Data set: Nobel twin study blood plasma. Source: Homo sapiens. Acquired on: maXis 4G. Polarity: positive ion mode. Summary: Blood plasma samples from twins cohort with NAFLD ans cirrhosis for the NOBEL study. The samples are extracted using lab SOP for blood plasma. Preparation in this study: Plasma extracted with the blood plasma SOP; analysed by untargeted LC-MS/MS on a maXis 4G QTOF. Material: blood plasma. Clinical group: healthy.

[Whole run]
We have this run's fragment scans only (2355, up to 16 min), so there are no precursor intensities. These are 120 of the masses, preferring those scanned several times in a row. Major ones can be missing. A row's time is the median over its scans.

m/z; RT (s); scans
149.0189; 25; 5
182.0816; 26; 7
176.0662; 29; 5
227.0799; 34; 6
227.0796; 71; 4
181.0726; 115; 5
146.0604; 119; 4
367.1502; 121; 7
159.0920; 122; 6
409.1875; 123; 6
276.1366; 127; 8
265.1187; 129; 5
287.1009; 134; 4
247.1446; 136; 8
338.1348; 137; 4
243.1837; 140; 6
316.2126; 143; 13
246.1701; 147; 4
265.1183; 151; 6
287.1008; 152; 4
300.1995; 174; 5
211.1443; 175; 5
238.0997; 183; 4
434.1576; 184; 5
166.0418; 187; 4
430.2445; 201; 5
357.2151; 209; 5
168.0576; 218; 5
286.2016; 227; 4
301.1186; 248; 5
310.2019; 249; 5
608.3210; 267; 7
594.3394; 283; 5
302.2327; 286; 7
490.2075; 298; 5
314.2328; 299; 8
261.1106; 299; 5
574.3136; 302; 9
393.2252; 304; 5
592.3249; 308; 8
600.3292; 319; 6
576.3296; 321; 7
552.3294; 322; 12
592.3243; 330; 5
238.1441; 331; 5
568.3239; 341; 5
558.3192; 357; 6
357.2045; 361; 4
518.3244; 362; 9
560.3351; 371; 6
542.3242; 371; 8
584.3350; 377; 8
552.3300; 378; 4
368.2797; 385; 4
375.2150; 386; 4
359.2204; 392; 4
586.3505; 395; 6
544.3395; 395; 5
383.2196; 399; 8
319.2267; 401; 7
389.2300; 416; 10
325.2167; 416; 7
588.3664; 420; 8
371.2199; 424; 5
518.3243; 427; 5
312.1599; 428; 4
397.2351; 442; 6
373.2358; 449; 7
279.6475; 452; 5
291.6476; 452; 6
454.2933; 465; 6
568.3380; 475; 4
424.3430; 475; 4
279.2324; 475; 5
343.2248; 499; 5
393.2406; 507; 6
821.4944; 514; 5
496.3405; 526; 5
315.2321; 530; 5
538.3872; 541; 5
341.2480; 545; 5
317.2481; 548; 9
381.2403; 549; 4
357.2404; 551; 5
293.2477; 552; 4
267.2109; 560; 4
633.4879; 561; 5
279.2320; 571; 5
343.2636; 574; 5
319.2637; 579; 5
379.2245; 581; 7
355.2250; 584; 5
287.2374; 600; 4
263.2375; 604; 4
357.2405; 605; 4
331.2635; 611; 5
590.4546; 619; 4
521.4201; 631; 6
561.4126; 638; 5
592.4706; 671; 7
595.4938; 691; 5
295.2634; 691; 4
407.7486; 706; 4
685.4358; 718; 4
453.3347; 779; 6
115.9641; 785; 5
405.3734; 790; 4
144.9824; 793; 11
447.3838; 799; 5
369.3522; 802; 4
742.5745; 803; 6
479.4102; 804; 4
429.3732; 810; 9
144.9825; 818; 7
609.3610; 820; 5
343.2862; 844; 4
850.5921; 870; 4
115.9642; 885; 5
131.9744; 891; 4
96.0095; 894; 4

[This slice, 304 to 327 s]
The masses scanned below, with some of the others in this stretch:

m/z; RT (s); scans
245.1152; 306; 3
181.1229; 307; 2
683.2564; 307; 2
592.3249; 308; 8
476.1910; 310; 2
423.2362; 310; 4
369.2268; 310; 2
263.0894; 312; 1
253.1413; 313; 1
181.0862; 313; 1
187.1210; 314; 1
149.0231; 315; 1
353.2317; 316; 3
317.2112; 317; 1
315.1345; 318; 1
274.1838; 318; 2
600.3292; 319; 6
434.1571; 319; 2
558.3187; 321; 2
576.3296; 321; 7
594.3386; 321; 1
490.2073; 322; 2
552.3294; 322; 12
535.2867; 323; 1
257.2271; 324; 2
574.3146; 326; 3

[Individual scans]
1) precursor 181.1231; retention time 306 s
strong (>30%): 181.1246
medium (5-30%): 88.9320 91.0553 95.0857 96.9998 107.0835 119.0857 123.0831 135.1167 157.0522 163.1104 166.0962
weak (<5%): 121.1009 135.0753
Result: Losses from the precursor: CH2O2 to 135.1167, C2H4O2 to 121.1009. Small ions: 135.1167 C10H15+, 121.1009 C9H13+, 119.0857 C9H11+, 95.0857 C7H11+.

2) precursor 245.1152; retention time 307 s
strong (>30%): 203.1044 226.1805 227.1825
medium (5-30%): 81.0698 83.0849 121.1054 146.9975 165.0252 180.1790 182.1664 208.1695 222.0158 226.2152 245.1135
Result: Losses from the precursor: C2H2O to 203.1044. Small ions: 81.0698 C6H9+.

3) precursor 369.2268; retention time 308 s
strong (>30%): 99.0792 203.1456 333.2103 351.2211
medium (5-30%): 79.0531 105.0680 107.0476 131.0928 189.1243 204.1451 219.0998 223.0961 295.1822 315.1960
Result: Tentative composition C20H33O6+.

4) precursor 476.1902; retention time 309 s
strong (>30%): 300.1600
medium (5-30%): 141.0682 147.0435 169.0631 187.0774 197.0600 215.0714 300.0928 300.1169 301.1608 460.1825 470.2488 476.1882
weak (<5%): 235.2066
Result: Tentative composition C24H30NO9+. This scan alone may not settle the call. (p = 0.77).
Assigned peaks:
- 147.0435 = C9H7O2+
- 197.0600 = C13H9O2+
- 215.0714 = C13H11O3+
- 300.1600 = C18H22NO3+
- 476.1882 = C24H30NO9+ precursor

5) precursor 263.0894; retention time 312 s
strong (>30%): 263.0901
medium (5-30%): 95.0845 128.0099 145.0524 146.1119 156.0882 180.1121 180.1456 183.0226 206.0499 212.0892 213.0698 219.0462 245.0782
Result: Tentative composition C12H16NaO5+. This scan alone may not settle the call.

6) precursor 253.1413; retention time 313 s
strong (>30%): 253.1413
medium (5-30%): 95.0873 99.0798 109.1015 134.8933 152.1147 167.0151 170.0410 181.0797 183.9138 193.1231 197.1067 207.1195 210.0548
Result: Small ions: 109.1015 C8H13+.

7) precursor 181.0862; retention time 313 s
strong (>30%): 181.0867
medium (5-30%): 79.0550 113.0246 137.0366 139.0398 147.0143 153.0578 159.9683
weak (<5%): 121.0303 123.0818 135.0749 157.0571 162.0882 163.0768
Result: Ion formula C10H13O3+; adduct and structure open.

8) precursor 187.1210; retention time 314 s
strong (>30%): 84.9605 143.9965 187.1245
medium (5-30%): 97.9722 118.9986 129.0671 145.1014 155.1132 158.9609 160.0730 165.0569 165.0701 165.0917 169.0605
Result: No confident match or formula.

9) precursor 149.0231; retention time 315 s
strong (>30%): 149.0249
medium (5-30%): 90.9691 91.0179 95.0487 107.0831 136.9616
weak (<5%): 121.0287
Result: Tentative composition C8H5O3+.

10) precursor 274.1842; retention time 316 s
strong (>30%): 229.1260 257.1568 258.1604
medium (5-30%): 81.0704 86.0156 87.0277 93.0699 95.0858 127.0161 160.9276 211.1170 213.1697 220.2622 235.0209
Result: Tentative composition C14H28NO2S+. This scan alone may not settle the call. (p = 0.80).
Assigned peaks:
- 81.0704 = C6H9+
- 93.0699 = C7H9+
- 95.0858 = C7H11+
- 229.1260 = C12H21O2S+ (loss of C2H7N)
- 257.1568 = C14H25O2S+ (loss of NH3)

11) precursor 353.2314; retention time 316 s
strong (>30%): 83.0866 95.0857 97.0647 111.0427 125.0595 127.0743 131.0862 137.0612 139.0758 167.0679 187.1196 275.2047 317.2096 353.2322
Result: Tentative composition C20H33O5+. This scan alone may not settle the call.

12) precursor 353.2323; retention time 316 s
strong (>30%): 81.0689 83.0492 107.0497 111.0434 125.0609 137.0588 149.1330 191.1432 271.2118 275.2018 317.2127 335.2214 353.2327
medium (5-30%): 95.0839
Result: Ion formula C20H33O5+; adduct and structure open. (p = 1.00).
Assigned peaks:
- 83.0492 = C5H7O+
- 107.0497 = C7H7O+
- 111.0434 = C6H7O2+
- 125.0609 = C7H9O2+
- 149.1330 = C11H17+
- 191.1432 = C13H19O+
- 275.2018 = C18H27O2+ (loss of C2H6O3)
- 317.2127 = C20H29O3+ (loss of 2 H2O)
- 335.2214 = C20H31O4+ (loss of H2O)
- 353.2327 = C20H33O5+ precursor
Candidates for C20H32O5 [M+H]+, with the chance of each:
- PGI2, CCCCCC(O)C=CC1C(O)CC2OC(=CCCCC(=O)O)CC21 (23%)
- Prostaglandin H2, CCCCCC(O)C=CC1C2CC(OO2)C1CC=CCCCC(=O)O (8%)
- CCCCCC(O)C=CC1C(O)CC2OC(=CCCC(=O)O)CCC21 (4%)
- none of these (65%)

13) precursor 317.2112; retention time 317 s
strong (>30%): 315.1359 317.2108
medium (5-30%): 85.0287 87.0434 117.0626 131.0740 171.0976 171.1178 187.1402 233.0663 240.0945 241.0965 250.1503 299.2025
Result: Tentative composition C20H29O3+. Much of the strong signal is not assigned to this ion.

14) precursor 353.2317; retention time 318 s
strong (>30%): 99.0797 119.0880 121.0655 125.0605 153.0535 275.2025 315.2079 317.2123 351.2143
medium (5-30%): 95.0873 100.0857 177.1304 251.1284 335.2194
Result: Tentative composition C20H33O5+.

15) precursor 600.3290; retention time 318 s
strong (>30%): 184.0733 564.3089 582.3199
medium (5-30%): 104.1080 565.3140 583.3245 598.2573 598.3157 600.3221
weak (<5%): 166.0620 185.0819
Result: Probably LPC 22:6;O2, C30H50NO9P, as [M+H]+. (p = 0.89).
Assigned peaks:
- 104.1080 = C5H14NO+
- 184.0733 = C5H15NO4P+
- 185.0819 = C9H13O4+
- 564.3089 = C30H47NO7P+ (loss of 2 H2O)
- 582.3199 = C30H49NO8P+ (loss of H2O)

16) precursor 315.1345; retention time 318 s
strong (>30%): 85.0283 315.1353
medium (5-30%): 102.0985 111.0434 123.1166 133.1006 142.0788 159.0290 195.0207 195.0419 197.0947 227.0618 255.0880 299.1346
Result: Tentative composition C17H19N2O4+. This scan alone may not settle the call.

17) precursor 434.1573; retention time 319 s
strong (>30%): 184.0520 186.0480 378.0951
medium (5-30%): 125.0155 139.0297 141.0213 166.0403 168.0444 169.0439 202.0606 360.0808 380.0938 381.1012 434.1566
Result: Losses from the precursor: C4H8 to 378.0951.

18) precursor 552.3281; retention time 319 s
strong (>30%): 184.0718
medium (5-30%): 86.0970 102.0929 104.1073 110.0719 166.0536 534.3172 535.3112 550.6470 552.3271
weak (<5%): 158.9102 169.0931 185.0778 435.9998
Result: Ion formula C26H51NO9P+; adduct and structure open. This scan alone may not settle the call.

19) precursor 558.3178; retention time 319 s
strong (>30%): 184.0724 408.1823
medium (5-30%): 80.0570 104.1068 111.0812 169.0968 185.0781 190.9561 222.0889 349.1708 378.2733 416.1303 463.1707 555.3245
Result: Ion formula C28H49NO8P+; adduct and structure open. This scan alone may not settle the call.

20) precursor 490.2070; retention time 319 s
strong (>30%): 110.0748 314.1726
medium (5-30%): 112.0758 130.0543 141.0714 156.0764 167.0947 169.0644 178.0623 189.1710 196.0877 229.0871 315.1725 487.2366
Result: Tentative composition C25H32NO9+. This scan alone may not settle the call. (p = 0.77).
Assigned peaks:
- 112.0758 = C6H10NO+
- 167.0947 = C9H13NO2+•
- 169.0644 = C12H9O+
- 178.0623 = C10H10O3+•
- 196.0877 = C14H12O+•
- 229.0871 = C14H13O3+
- 314.1726 = C16H26O6+•

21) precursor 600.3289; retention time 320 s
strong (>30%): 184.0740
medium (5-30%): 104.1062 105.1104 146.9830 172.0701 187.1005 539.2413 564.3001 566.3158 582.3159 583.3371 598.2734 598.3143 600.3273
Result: Tentative composition C30H51NO9P+.

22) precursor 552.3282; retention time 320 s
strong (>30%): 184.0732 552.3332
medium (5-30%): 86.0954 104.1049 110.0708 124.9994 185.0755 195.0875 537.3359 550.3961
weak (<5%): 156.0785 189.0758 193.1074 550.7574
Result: Ion formula C26H51NO9P+; adduct and structure open. This scan alone may not settle the call. (p = 0.92).
Assigned peaks:
- 124.9994 = C2H6O4P+
- 156.0785 = C4H15NO3P+
- 184.0732 = C5H15NO4P+
- 189.0758 = C8H13O5+
- 193.1074 = C8H17O5+
- 195.0875 = C7H15O6+
- 552.3332 = C26H51NO9P+ precursor

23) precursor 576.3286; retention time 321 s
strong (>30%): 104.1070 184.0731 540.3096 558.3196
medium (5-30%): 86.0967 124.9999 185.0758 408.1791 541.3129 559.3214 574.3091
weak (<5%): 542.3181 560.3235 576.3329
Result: Probably LPC 20:4;O2, C28H50NO9P, as [M+H]+. (p = 0.72).
Assigned peaks:
- 86.0967 = C5H12N+
- 104.1070 = C5H14NO+
- 124.9999 = C2H6O4P+
- 184.0731 = C5H15NO4P+
- 408.1791 = C17H31NO8P+
- 540.3096 = C28H47NO7P+ (loss of 2 H2O)
- 558.3196 = C28H49NO8P+ (loss of H2O)
- 576.3329 = C28H51NO9P+ precursor

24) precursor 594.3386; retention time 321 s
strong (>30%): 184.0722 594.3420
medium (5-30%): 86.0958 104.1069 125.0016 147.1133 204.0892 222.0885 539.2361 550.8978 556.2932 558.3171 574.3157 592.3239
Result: Ion formula C28H53NO10P+; adduct and structure open. This scan alone may not settle the call.

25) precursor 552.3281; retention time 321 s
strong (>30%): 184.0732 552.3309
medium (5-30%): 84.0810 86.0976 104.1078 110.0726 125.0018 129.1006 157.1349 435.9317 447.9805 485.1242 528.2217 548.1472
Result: Ion formula C26H51NO9P+; adduct and structure open. This scan alone may not settle the call. (p = 0.91).
Assigned peaks:
- 84.0810 = C5H10N+
- 86.0976 = C5H12N+
- 104.1078 = C5H14NO+
- 184.0732 = C5H15NO4P+
- 552.3309 = C26H51NO9P+ precursor

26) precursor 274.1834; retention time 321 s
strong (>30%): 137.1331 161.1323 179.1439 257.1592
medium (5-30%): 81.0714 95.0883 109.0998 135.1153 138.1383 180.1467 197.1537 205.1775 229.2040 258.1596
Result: Tentative composition C14H28NO2S+. This scan alone may not settle the call. (p = 0.78).
Assigned peaks:
- 137.1331 = C10H17+
- 161.1323 = C12H17+
- 179.1439 = C12H19O+
- 197.1537 = C12H21O2+ (loss of C2H7NS)
Candidates for C14H27NO2S [M+H]+, with the chance of each:
- CSCNC(=O)CC(C)(C)C(C)(C)C(=O)C(C)C (10%)
- none of these (90%)

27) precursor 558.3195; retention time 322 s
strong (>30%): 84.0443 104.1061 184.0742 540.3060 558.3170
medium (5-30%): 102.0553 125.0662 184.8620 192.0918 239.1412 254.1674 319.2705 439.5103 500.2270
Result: Appears at about the same time as scan 23, and together they fit one molecule, C28H50NO9P, as [M+H]+ there and [M+H-H2O]+ here. So this ion is probably C28H49NO8P+.

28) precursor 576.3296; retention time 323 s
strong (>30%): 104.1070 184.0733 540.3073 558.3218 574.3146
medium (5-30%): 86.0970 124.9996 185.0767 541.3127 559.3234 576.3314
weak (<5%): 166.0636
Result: Probably LPC 20:4;O2, C28H50NO9P, as [M+H]+. (p = 0.71).
Assigned peaks:
- 86.0970 = C5H12N+
- 104.1070 = C5H14NO+
- 124.9996 = C2H6O4P+
- 166.0636 = C5H13NO3P+
- 184.0733 = C5H15NO4P+
- 540.3073 = C28H47NO7P+ (loss of 2 H2O)
- 558.3218 = C28H49NO8P+ (loss of H2O)
- 576.3314 = C28H51NO9P+ precursor

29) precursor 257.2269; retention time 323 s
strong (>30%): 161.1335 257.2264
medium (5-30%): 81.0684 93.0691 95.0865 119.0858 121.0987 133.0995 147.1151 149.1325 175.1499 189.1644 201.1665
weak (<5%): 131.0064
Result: Ion formula C19H29+; adduct and structure open. This scan alone may not settle the call.

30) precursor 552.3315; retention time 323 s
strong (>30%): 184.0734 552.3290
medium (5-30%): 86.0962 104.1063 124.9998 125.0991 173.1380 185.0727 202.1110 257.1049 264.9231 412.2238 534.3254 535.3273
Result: Tentative composition C26H51NO9P+. (p = 0.56).
Assigned peaks:
- 86.0962 = C5H12N+
- 104.1063 = C5H14NO+
- 124.9998 = C2H6O4P+
- 184.0734 = C5H15NO4P+
- 257.1049 = C15H15NO3+•
- 552.3290 = C26H51NO9P+ precursor

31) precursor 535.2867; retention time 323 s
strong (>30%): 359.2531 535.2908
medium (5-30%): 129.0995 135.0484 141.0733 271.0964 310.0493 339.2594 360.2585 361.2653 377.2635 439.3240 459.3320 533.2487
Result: Tentative composition C27H44NaO9+. This scan alone may not settle the call.

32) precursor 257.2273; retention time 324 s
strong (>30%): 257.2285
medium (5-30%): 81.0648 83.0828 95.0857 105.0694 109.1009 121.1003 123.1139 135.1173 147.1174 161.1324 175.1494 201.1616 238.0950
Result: Small ions: 161.1324 C12H17+, 147.1174 C11H15+, 135.1173 C10H15+, 109.1009 C8H13+, 95.0857 C7H11+.

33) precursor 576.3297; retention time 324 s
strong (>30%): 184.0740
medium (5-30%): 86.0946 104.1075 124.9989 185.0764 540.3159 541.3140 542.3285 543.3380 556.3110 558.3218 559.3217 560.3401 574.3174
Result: Tentatively the lipid LPC 20:4;O2 (C28H50NO9P, [M+H]+). This scan alone may not settle the call. (p = 0.67).
Assigned peaks:
- 104.1075 = C5H14NO+
- 184.0740 = C5H15NO4P+
- 558.3218 = C28H49NO8P+ (loss of H2O)

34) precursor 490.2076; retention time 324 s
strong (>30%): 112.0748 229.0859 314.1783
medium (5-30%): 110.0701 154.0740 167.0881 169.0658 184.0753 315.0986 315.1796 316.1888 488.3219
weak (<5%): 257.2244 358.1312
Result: Tentative composition C25H32NO9+. This scan alone may not settle the call.

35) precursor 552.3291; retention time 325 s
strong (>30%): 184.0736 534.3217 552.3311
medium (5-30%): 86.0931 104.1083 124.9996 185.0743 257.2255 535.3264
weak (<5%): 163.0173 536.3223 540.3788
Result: Ion formula C26H51NO9P+; adduct and structure open. This scan alone may not settle the call. (p = 0.97).
Assigned peaks:
- 124.9996 = C2H6O4P+
- 184.0736 = C5H15NO4P+
- 534.3217 = C26H49NO8P+ (loss of H2O)
- 552.3311 = C26H51NO9P+ precursor

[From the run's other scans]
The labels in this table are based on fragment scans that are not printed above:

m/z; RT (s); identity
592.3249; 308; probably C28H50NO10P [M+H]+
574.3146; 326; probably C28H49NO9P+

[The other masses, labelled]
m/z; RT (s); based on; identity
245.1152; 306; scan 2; unassigned
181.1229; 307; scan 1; unassigned
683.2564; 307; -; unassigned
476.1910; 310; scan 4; tentatively C24H30NO9+
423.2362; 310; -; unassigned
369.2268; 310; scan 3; tentatively C20H33O6+
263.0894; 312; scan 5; tentatively C12H16NaO5+
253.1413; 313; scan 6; unassigned
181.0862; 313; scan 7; probably C10H13O3+
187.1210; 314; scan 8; unassigned
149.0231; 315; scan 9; tentatively C8H5O3+
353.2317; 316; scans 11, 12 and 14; tentatively C20H33O5+
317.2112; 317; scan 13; tentatively C20H29O3+ (the spectrum may be mixed)
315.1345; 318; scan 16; tentatively C17H19N2O4+
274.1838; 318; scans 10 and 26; tentatively C14H28NO2S+
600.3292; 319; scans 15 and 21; likely LPC 22:6;O2, C30H50NO9P [M+H]+
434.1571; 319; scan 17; unassigned
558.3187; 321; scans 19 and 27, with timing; probably [M+H-H2O]+ of the molecule that gives 576.3296 (likely LPC 20:4;O2)
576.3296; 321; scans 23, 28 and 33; likely LPC 20:4;O2, C28H50NO9P [M+H]+
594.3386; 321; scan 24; probably C28H53NO10P+
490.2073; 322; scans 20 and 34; tentatively C25H32NO9+
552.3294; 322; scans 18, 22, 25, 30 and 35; probably C26H51NO9P+
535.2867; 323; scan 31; tentatively C27H44NaO9+
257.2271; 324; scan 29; probably C19H29+

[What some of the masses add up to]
- At 321 s, 2 masses probably come from one molecule, likely LPC 20:4;O2 (C28H50NO9P): 576.3296 [M+H]+ and 558.3187 [M+H-H2O]+.